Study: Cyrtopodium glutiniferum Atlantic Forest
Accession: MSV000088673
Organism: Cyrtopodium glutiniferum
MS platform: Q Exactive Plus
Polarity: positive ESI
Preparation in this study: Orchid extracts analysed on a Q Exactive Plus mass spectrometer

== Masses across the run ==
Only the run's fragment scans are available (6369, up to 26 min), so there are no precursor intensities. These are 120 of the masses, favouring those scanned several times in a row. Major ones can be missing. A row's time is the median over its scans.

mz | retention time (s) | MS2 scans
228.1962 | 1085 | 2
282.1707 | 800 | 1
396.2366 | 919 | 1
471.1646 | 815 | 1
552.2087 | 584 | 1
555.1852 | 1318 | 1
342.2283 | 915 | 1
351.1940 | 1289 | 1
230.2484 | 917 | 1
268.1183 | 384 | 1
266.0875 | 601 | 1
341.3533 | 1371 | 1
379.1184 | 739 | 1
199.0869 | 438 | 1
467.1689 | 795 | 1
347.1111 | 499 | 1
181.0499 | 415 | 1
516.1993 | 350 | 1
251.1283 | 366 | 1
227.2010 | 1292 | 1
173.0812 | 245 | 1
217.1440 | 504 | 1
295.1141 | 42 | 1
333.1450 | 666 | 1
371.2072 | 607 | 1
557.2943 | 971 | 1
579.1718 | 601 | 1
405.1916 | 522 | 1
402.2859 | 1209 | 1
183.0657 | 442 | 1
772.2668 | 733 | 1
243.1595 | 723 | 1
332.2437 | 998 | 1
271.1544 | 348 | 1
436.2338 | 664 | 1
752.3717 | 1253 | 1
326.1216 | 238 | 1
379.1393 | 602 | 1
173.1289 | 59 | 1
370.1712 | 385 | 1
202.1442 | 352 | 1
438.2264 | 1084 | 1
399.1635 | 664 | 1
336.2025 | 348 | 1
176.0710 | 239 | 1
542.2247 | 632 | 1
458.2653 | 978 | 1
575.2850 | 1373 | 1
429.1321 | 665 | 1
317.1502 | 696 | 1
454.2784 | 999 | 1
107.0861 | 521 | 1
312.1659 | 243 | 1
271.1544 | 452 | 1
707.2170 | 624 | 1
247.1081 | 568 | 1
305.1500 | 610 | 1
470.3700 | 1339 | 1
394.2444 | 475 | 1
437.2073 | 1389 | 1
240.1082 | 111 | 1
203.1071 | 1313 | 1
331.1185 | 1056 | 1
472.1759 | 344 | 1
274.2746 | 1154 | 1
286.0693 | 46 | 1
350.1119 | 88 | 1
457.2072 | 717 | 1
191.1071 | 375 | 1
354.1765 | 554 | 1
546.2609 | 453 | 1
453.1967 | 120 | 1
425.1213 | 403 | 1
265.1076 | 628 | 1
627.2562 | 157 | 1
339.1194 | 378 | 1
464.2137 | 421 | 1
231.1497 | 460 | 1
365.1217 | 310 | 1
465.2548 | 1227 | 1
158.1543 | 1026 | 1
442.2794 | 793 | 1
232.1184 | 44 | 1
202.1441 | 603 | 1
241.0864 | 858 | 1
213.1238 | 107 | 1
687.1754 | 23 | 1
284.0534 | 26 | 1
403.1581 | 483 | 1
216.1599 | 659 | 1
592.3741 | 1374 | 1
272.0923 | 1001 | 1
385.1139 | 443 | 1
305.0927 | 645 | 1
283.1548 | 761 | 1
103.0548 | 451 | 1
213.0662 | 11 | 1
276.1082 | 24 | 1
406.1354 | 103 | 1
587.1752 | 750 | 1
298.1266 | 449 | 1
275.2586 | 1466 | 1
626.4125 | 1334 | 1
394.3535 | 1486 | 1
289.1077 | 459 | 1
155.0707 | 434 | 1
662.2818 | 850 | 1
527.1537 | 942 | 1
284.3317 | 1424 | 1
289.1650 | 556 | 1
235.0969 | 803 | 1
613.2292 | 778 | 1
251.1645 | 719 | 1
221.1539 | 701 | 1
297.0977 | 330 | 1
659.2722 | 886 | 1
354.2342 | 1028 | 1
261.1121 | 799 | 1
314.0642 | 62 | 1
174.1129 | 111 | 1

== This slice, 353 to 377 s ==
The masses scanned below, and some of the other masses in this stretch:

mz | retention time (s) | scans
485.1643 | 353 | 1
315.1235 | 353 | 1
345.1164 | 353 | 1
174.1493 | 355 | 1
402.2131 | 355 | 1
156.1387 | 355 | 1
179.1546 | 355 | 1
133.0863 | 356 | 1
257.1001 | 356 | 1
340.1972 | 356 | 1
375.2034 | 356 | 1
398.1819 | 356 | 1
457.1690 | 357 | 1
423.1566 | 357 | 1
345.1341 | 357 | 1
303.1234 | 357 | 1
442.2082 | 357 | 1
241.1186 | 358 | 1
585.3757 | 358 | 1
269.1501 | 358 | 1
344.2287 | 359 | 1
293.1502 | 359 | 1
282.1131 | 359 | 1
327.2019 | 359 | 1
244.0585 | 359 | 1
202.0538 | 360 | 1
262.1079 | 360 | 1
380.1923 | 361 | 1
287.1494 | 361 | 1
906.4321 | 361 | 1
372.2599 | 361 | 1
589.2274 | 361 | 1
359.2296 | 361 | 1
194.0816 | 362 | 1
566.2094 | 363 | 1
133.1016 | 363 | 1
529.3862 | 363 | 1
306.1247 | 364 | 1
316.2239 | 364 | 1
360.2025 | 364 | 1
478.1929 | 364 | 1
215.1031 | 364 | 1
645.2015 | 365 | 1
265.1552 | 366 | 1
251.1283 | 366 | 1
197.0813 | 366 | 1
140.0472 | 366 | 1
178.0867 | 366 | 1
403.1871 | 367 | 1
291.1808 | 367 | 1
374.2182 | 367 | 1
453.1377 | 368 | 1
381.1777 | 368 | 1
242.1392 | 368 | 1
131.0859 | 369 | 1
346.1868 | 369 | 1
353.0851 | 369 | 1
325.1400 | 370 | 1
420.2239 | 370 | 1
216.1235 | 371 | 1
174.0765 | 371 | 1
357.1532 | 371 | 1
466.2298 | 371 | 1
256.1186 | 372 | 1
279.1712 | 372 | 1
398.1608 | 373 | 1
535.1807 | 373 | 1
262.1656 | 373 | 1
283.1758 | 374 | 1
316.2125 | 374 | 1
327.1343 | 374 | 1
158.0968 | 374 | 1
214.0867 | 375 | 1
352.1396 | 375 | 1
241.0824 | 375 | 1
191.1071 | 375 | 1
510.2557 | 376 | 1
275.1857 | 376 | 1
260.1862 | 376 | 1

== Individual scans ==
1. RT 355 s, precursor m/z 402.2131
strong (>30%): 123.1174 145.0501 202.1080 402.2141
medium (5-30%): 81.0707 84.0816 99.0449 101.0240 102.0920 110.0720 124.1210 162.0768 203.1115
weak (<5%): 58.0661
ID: Ion C19H32NO8+, likely [M+H]+ of C19H31NO8; structure open. (p = 0.95). Likely class: Carboxylic acids and derivatives.
Structure candidates for C19H31NO8 [M+H]+, most likely first:
  CC1(C)CC(OC(=O)CCC(=O)O)CC(C)(C)N1CCOC(=O)CCC(=O)O (in silico) (22%)
  something else (78%)
Fragment ions:
  402.2141 C19H32NO8+ (precursor)
  202.1080 C9H16NO4+
  162.0768 C6H12NO4+
  145.0501 C6H9O4+
  123.1174 C9H15+
  102.0920 C5H12NO+
  101.0240 C4H5O3+
  99.0449 C5H7O2+
  84.0816 C5H10N+
  81.0707 C6H9+
  58.0661 C3H8N+

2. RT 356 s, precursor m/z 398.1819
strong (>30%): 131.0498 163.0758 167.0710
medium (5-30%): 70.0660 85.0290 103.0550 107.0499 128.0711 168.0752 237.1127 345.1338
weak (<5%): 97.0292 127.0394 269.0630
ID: Ion C19H28NO8+, likely [M+H]+ of C19H27NO8; structure open. (p = 0.81).
Fragment ions:
  237.1127 C13H17O4+
  167.0710 C9H11O3+
  163.0758 C10H11O2+
  131.0498 C9H7O+
  128.0711 C6H10NO2+
  127.0394 C6H7O3+
  107.0499 C7H7O+
  103.0550 C8H7+
  97.0292 C5H5O2+
  85.0290 C4H5O2+
  70.0660 C4H8N+

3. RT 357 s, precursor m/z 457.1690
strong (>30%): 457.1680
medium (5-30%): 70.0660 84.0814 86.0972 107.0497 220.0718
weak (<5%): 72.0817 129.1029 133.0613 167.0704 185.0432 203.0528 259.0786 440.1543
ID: Low-mass fragments fit 129.1029 C6H13N2O+, 107.0497 C7H7O+, 86.0972 C5H12N+, 84.0814 C5H10N+, 70.0660 C4H8N+. No formula scored well. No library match.

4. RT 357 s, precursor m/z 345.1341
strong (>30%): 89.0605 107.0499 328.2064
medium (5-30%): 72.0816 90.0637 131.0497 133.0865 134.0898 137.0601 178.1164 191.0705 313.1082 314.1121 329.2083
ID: Ion formula probably C19H21O6+. (p = 0.62).
Fragment ions:
  313.1082 C18H17O5+ (CH4O lost)
  191.0705 C11H11O3+
  137.0601 C8H9O2+
  133.0865 C6H13O3+
  131.0497 C9H7O+
  107.0499 C7H7O+
  89.0605 C4H9O2+

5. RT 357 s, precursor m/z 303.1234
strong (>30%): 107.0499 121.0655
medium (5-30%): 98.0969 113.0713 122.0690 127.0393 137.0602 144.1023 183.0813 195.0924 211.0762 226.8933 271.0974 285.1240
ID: Ion C17H19O5+, likely [M+H]+ of C17H18O5; structure open. (p = 0.73).
Fragment ions:
  271.0974 C16H15O4+ (CH4O lost)
  211.0762 C14H11O2+ (C3H8O3 lost)
  183.0813 C13H11O+
  137.0602 C8H9O2+
  127.0393 C6H7O3+
  121.0655 C8H9O+
  107.0499 C7H7O+

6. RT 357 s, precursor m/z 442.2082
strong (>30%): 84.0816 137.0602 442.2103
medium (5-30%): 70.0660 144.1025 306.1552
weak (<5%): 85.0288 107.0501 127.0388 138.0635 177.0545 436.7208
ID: Ion formula probably C21H32NO9+. (p = 0.51).
Fragment ions:
  442.2103 C21H32NO9+ (precursor)
  144.1025 C7H14NO2+
  137.0602 C8H9O2+
  84.0816 C5H10N+
  70.0660 C4H8N+

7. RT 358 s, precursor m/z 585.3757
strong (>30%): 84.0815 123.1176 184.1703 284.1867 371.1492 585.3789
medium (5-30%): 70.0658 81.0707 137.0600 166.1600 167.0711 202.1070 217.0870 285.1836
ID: Ion C30H53N2O9+, likely [M+H]+ of C30H52N2O9; structure open. This scan alone may not settle the call. (p = 0.72).
Structure candidates for C30H52N2O9 [M+H]+, most likely first:
  CC1(C)CC(O)CC(C)(C)N1CCOC(=O)CCC(=O)OC1CC(C)(C)N(CCOC(=O)CCC(=O)O)C(C)(C)C1 (in silico) (12%)
  something else (88%)
Fragment ions:
  585.3789 C30H53N2O9+ (precursor)
  284.1867 C15H26NO4+
  217.0870 C13H13O3+
  184.1703 C11H22NO+
  167.0711 C9H11O3+
  166.1600 C11H20N+
  137.0600 C8H9O2+
  123.1176 C9H15+
  84.0815 C5H10N+
  81.0707 C6H9+
  70.0658 C4H8N+

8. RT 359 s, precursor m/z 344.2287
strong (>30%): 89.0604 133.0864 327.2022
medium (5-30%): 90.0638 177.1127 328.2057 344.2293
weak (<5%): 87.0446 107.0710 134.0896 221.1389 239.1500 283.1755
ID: heptaethylene glycol, OCCOCCOCCOCCOCCOCCOCCO or a close isomer (C14H30O8, [M+NH4]+). (p = 0.98). Likely class: Organooxygen compounds.
Structure candidates for C14H30O8 [M+NH4]+, most likely first:
  heptaethylene glycol, OCCOCCOCCOCCOCCOCCOCCO (48%)
  something else (52%)
Fragment ions:
  344.2293 C14H34NO8+ (precursor)
  327.2022 C14H31O8+ (NH3 lost)
  177.1127 C8H17O4+
  133.0864 C6H13O3+
  89.0604 C4H9O2+

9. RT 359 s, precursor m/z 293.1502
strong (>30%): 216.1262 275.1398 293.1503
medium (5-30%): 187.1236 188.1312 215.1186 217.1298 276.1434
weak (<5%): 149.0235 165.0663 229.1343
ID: Ion C15H21N2O4+, likely [M+H]+ of C15H20N2O4; structure open. (p = 0.83).
Fragment ions:
  293.1503 C15H21N2O4+ (precursor)
  275.1398 C15H19N2O3+ (H2O lost)
  216.1262 C13H16N2O+•
  215.1186 C13H15N2O+ (C2H6O3 lost)
  187.1236 C12H15N2+

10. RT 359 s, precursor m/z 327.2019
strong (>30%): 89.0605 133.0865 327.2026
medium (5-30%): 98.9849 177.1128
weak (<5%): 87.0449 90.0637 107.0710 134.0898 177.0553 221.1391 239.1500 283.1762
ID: Comes out with scan 8, and the two masses fit one molecule, C14H30O8, as [M+NH4]+ there and [M+H]+ here. The ion is then C14H31O8+.
Fragment ions:
  327.2026 C14H31O8+ (precursor)
  177.1128 C8H17O4+
  133.0865 C6H13O3+
  89.0605 C4H9O2+

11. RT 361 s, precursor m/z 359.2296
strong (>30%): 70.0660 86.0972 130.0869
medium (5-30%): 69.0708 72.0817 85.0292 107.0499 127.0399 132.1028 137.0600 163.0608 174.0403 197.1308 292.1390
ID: Ion C16H31N4O5+, likely [M+H]+ of C16H30N4O5; structure open. (p = 0.97).
Fragment ions:
  174.0403 C6H8NO5+
  163.0608 C6H11O5+
  137.0600 C8H9O2+
  132.1028 C6H14NO2+
  130.0869 C6H12NO2+
  127.0399 C6H7O3+
  107.0499 C7H7O+
  86.0972 C5H12N+
  85.0292 C4H5O2+
  72.0817 C4H10N+
  70.0660 C4H8N+
  69.0708 C5H9+

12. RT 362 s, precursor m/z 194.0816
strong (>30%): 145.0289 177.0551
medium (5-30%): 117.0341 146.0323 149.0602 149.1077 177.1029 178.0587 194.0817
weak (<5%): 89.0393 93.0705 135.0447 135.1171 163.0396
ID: [M+H]+ of C10H11NO3. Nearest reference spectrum Ferulamide, COc1cc(C=CC(N)=O)ccc1O; the fit is partial, so an isomer is as likely. Belongs to Phenylpropanoids and polyketides / Cinnamic acids and derivatives.
Fragment ions:
  194.0817 C10H12NO3+ (precursor)
  177.0551 C10H9O3+ (NH3 lost)
  163.0396 C9H7O3+ (CH5N lost)
  149.0602 C9H9O2+ (CH3NO lost)
  145.0289 C9H5O2+
  135.0447 C8H7O2+ (C2H5NO lost)
  117.0341 C8H5O+ (C2H7NO2 lost)
  89.0393 C7H5+

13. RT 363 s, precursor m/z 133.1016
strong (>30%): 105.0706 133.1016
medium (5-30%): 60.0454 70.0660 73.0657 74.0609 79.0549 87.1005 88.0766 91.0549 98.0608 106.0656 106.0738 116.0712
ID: Mass differences fit C2H4 to 105.0706, C3H6 to 91.0549. Low-mass fragments fit 105.0706 C8H9+, 91.0549 C7H7+, 79.0549 C6H7+. No formula scored well. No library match.

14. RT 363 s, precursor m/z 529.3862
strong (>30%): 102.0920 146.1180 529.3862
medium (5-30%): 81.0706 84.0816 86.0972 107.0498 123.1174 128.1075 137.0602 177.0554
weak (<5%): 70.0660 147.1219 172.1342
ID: Ion C28H53N2O7+, likely [M+H]+ of C28H52N2O7; structure open. (p = 0.91).
Fragment ions:
  529.3862 C28H53N2O7+ (precursor)
  177.0554 C10H9O3+
  172.1342 C9H18NO2+
  146.1180 C7H16NO2+
  137.0602 C8H9O2+
  128.1075 C7H14NO+
  123.1174 C9H15+
  107.0498 C7H7O+
  102.0920 C5H12NO+
  86.0972 C5H12N+
  84.0816 C5H10N+
  81.0706 C6H9+

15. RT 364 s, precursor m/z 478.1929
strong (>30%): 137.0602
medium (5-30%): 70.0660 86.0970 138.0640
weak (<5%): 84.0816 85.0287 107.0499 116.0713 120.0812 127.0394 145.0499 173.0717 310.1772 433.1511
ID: Ion C20H32NO12+, likely [M+NH4]+ of C20H28O12; structure open. (p = 0.94). Likely class: Organooxygen compounds.
Structure candidates for C20H28O12 [M+NH4]+, most likely first:
  CC(=O)c1ccc(OC2OC(COC3OC(CO)C(O)C(O)C3O)C(O)C(O)C2O)cc1 (28%)
  CC(=O)c1ccc(OC2OC(CO)C(O)C(O)C2OC2OC(CO)C(O)C(O)C2O)cc1 (in silico) (3%)
  something else (69%)
Fragment ions:
  137.0602 C8H9O2+
  107.0499 C7H7O+

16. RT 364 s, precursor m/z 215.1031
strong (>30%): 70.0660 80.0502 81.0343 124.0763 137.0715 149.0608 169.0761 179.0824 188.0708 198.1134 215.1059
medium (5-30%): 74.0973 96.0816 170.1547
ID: Mass differences fit 2 H2O to 179.0824. Low-mass fragments fit 137.0715 C7H9N2O+, 124.0763 C7H10NO+, 96.0816 C6H10N+, 81.0343 C5H5O+, 80.0502 C5H6N+, 74.0973 C4H12N+. No formula scored well. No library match.

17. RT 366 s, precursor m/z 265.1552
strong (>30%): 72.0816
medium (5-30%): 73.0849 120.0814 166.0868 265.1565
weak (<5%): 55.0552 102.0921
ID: Putatively Valylphenylalanine (C14H20N2O3, [M+H]+): CC(C)C(N)C(=O)NC(Cc1ccccc1)C(=O)O Regioisomers cannot be ruled out by MS2. Compound class: Carboxylic acids and derivatives.
Fragment ions:
  265.1565 C14H21N2O3+ (precursor)
  166.0868 C9H12NO2+ (C5H9NO lost)
  120.0814 C8H10N+ phenylalanine immonium
  72.0816 C4H10N+ valine immonium
  55.0552 C4H7+

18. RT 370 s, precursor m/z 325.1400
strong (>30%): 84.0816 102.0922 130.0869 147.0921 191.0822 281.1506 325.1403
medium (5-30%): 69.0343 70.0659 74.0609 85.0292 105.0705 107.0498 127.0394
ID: Ion C15H21N2O6+, likely [M+H]+ of C15H20N2O6; structure open. (p = 0.82).
Fragment ions:
  325.1403 C15H21N2O6+ (precursor)
  281.1506 C14H21N2O4+ (CO2 lost)
  191.0822 C10H11N2O2+
  147.0921 C9H11N2+
  130.0869 C6H12NO2+
  127.0394 C6H7O3+
  107.0498 C7H7O+
  105.0705 C8H9+
  102.0922 C5H12NO+
  85.0292 C4H5O2+
  84.0816 C5H10N+
  74.0609 C3H8NO+
  70.0659 C4H8N+
  69.0343 C4H5O+

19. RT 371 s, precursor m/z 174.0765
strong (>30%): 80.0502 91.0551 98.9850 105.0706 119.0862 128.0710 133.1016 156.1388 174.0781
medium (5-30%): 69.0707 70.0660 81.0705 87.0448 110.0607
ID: Ion formula probably C7H12NO4+.

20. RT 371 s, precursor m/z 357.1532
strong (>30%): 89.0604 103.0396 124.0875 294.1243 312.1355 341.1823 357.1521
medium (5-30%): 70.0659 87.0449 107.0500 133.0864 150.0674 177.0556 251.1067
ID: Low-mass fragments fit 133.0864 C6H13O3+, 124.0875 C6H10N3+, 107.0500 C7H7O+, 103.0396 C4H7O3+, 89.0604 C4H9O2+, 87.0449 C4H7O2+, 70.0659 C4H8N+. No formula scored well. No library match.

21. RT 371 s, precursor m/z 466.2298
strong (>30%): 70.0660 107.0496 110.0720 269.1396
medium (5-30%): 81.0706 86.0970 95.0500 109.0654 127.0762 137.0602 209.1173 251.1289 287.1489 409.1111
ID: The ion is C20H36NO11+. (p = 0.98).
Fragment ions:
  269.1396 C14H21O5+
  251.1289 C14H19O4+
  137.0602 C8H9O2+
  127.0762 C7H11O2+
  109.0654 C7H9O+
  107.0496 C7H7O+
  95.0500 C6H7O+
  81.0706 C6H9+

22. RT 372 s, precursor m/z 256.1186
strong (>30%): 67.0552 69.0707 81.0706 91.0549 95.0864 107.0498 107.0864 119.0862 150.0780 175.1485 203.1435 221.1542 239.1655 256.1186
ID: Ion formula probably C12H18NO5+. (p = 0.83).
Fragment ions:
  256.1186 C12H18NO5+ (precursor)
  119.0862 C9H11+
  107.0864 C8H11+
  107.0498 C7H7O+
  95.0864 C7H11+
  91.0549 C7H7+
  81.0706 C6H9+
  69.0707 C5H9+
  67.0552 C5H7+

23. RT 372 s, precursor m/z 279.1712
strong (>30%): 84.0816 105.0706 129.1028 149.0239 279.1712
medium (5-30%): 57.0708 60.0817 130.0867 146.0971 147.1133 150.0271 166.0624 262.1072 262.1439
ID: Ion C15H23N2O3+, likely [M+H]+ of C15H22N2O3; structure open. (p = 0.83). Likely class: Carboxylic acids and derivatives.
Fragment ions:
  279.1712 C15H23N2O3+ (precursor)
  149.0239 C8H5O3+
  147.1133 C6H15N2O2+
  146.0971 C10H12N+
  130.0867 C6H12NO2+
  129.1028 C6H13N2O+
  105.0706 C8H9+
  84.0816 C5H10N+
  60.0817 C3H10N+
  57.0708 C4H9+

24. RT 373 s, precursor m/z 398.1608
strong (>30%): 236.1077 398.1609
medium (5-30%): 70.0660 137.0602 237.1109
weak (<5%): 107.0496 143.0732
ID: Ion formula probably C22H24NO6+. (p = 0.56).
Structure candidates for C22H23NO6 [M+H]+, most likely first:
  OCC1OC(Oc2ccccc2Cc2cnc3ccccc3c2)C(O)C(O)C1O (9%)
  Cc1cc(-c2cccc3cnccc23)ccc1OC1OC(CO)C(O)C(O)C1O (5%)
  something else (86%)
Fragment ions:
  398.1609 C22H24NO6+ (precursor)
  236.1077 C16H14NO+
  137.0602 C8H9O2+
  70.0660 C4H8N+

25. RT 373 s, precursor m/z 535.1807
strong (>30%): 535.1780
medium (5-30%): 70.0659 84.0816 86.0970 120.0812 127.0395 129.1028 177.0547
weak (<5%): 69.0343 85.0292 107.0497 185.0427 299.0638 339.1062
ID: Low-mass fragments fit 129.1028 C6H13N2O+, 127.0395 C6H7O3+, 120.0812 C8H10N+, 107.0497 C7H7O+, 86.0970 C5H12N+, 85.0292 C4H5O2+, 84.0816 C5H10N+, 70.0659 C4H8N+, 69.0343 C4H5O+. No formula scored well. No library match.

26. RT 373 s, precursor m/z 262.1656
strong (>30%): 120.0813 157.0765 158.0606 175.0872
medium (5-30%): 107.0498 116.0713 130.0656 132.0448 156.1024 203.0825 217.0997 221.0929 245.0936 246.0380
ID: Ion formula probably C12H24NO5+. This scan alone may not settle the call. Much of the strong signal is not assigned to this ion.

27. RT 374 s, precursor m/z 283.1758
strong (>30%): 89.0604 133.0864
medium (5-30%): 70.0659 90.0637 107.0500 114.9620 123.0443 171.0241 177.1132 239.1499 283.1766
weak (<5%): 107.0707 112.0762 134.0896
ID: Formula C12H26O7, ion [M+H]+. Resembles Hexaethylene glycol (OCCOCCOCCOCCOCCOCCO) but not peak for peak; possibly an isomer. Belongs to Organic oxygen compounds > Organooxygen compounds.
Fragment ions:
  283.1766 C12H27O7+ (precursor)
  239.1499 C10H23O6+ (C2H4O lost)
  177.1132 C8H17O4+
  133.0864 C6H13O3+
  89.0604 C4H9O2+

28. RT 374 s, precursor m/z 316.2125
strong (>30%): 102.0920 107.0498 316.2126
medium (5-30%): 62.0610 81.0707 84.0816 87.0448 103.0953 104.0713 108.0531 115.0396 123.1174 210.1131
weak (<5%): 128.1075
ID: Ion C16H30NO5+, likely [M+H]+ of C16H29NO5; structure open. (p = 0.84).
Structure candidates for C16H29NO5 [M+H]+, most likely first:
  COC(=O)CCC(=O)OCCN1C(C)(C)CC(O)CC1(C)C (38%)
  something else (62%)
Fragment ions:
  316.2126 C16H30NO5+ (precursor)
  128.1075 C7H14NO+
  123.1174 C9H15+
  115.0396 C5H7O3+
  107.0498 C7H7O+
  104.0713 C4H10NO2+
  102.0920 C5H12NO+
  87.0448 C4H7O2+
  84.0816 C5H10N+
  81.0707 C6H9+
  62.0610 C2H8NO+

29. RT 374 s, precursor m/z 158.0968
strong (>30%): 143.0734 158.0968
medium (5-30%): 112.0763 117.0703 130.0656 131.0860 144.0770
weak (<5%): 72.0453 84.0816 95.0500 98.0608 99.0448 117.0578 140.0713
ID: The ion is C11H12N+. (p = 0.94).
Fragment ions:
  158.0968 C11H12N+ (precursor)
  143.0734 C10H9N+•
  131.0860 C10H11+ (HCN lost)
  130.0656 C9H8N+ (C2H4 lost)
  117.0703 C9H9+ (C2H3N lost)

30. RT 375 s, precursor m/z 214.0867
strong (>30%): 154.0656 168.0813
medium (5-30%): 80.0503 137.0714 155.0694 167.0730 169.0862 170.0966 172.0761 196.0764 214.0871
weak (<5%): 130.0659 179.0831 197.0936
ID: Ion C13H12NO2+, likely [M+H]+ of C13H11NO2; structure open. (p = 0.78).
Fragment ions:
  214.0871 C13H12NO2+ (precursor)
  196.0764 C13H10NO+ (H2O lost)
  172.0761 C11H10NO+ (C2H2O lost)
  170.0966 C12H12N+ (CO2 lost)
  168.0813 C12H10N+ (CH2O2 lost)
  154.0656 C11H8N+ (C2H4O2 lost)
  130.0659 C9H8N+ (C4H4O2 lost)
  80.0503 C5H6N+

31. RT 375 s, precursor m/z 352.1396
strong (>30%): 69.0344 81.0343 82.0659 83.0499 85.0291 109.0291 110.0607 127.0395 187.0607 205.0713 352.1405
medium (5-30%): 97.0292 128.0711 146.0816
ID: Ion C17H22NO7+, likely [M+H]+ of C17H21NO7; structure open. (p = 0.72).
Fragment ions:
  352.1405 C17H22NO7+ (precursor)
  205.0713 C8H13O6+
  187.0607 C8H11O5+
  146.0816 C6H12NO3+
  128.0711 C6H10NO2+
  127.0395 C6H7O3+
  110.0607 C6H8NO+
  109.0291 C6H5O2+
  97.0292 C5H5O2+
  85.0291 C4H5O2+
  83.0499 C5H7O+
  82.0659 C5H8N+
  81.0343 C5H5O+
  69.0344 C4H5O+

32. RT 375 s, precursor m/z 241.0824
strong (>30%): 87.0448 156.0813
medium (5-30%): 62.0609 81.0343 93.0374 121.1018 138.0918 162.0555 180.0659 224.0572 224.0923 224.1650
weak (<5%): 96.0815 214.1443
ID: Ion formula probably C10H13N2O5+. This spectrum alone may not be enough to confirm it. Much of the strong signal is not assigned to this ion.

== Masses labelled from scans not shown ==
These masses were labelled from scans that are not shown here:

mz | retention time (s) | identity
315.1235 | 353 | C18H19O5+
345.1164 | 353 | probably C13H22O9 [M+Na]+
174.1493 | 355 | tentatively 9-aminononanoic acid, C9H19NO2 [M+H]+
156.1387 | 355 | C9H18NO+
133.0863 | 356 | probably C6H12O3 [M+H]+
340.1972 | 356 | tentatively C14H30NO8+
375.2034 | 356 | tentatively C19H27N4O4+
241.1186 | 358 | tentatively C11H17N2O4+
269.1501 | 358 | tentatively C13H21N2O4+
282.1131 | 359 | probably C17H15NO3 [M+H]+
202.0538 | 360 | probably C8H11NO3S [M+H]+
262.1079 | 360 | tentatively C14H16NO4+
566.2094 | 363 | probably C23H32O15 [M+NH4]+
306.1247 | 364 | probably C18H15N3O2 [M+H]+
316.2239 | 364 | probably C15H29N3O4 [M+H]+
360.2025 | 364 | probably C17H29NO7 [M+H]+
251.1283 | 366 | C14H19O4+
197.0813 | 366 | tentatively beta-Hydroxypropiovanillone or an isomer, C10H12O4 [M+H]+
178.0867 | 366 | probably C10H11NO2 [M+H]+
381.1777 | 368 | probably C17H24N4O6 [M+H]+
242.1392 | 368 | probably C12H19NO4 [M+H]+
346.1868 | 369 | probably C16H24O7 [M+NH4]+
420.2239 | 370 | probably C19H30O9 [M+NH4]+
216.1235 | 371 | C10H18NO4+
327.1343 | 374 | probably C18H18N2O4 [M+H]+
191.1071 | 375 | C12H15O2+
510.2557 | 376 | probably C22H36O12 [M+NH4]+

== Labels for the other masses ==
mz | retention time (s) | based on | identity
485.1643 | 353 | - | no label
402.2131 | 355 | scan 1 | probably C19H31NO8 [M+H]+
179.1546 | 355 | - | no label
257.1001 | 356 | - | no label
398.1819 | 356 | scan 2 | probably C19H27NO8 [M+H]+
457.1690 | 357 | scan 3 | no label
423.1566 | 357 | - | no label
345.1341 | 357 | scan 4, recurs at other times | tentatively C19H21O6+ (perhaps background, or a peak's tail)
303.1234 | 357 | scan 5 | probably C17H18O5 [M+H]+
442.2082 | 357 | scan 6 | tentatively C21H32NO9+
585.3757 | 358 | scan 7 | probably C30H52N2O9 [M+H]+
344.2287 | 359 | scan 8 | heptaethylene glycol or an isomer, C14H30O8 [M+NH4]+, usually a lab contaminant
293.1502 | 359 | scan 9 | probably C15H20N2O4 [M+H]+
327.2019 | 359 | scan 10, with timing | probably [M+H]+ of the molecule that gives 344.2287 (heptaethylene glycol or an isomer), usually a lab contaminant
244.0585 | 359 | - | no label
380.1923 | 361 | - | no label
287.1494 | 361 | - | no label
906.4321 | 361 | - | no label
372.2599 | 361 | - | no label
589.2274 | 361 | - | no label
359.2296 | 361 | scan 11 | probably C16H30N4O5 [M+H]+
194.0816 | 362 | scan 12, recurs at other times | tentatively Ferulamide or an isomer, C10H11NO3 [M+H]+ (perhaps background, or a peak's tail)
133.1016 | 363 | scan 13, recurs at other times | no label (perhaps background, or a peak's tail)
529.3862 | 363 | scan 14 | probably C28H52N2O7 [M+H]+
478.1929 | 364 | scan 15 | probably C20H28O12 [M+NH4]+
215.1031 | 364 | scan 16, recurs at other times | no label (perhaps background, or a peak's tail)
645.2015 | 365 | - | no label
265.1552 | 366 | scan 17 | putatively Valylphenylalanine, C14H20N2O3 [M+H]+
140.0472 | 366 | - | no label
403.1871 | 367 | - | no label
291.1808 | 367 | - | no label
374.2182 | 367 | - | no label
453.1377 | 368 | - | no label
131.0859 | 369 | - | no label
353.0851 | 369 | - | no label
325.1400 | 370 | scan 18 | probably C15H20N2O6 [M+H]+
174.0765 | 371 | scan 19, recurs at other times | tentatively C7H12NO4+ (perhaps background, or a peak's tail)
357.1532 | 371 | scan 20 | no label
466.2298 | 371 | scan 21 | C20H36NO11+
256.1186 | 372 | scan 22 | tentatively C12H18NO5+
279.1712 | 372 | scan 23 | probably C15H22N2O3 [M+H]+
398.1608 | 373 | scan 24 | tentatively C22H24NO6+
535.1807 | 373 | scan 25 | no label
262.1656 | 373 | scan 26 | tentatively C12H24NO5+ (the spectrum may be mixed)
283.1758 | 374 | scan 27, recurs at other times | tentatively Hexaethylene glycol or an isomer, C12H26O7 [M+H]+, usually a lab contaminant (perhaps background, or a peak's tail)
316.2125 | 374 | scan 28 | probably C16H29NO5 [M+H]+
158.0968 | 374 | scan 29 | C11H12N+
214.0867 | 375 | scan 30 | probably C13H11NO2 [M+H]+
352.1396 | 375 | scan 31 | probably C17H21NO7 [M+H]+
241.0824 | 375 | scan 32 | tentatively C10H13N2O5+ (the spectrum may be mixed)
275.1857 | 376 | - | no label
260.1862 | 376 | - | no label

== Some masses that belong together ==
- At 359 s, 2 masses probably come from one molecule, heptaethylene glycol or an isomer (C14H30O8), usually a lab contaminant: 344.2287 [M+NH4]+ and 327.2019 [M+H]+.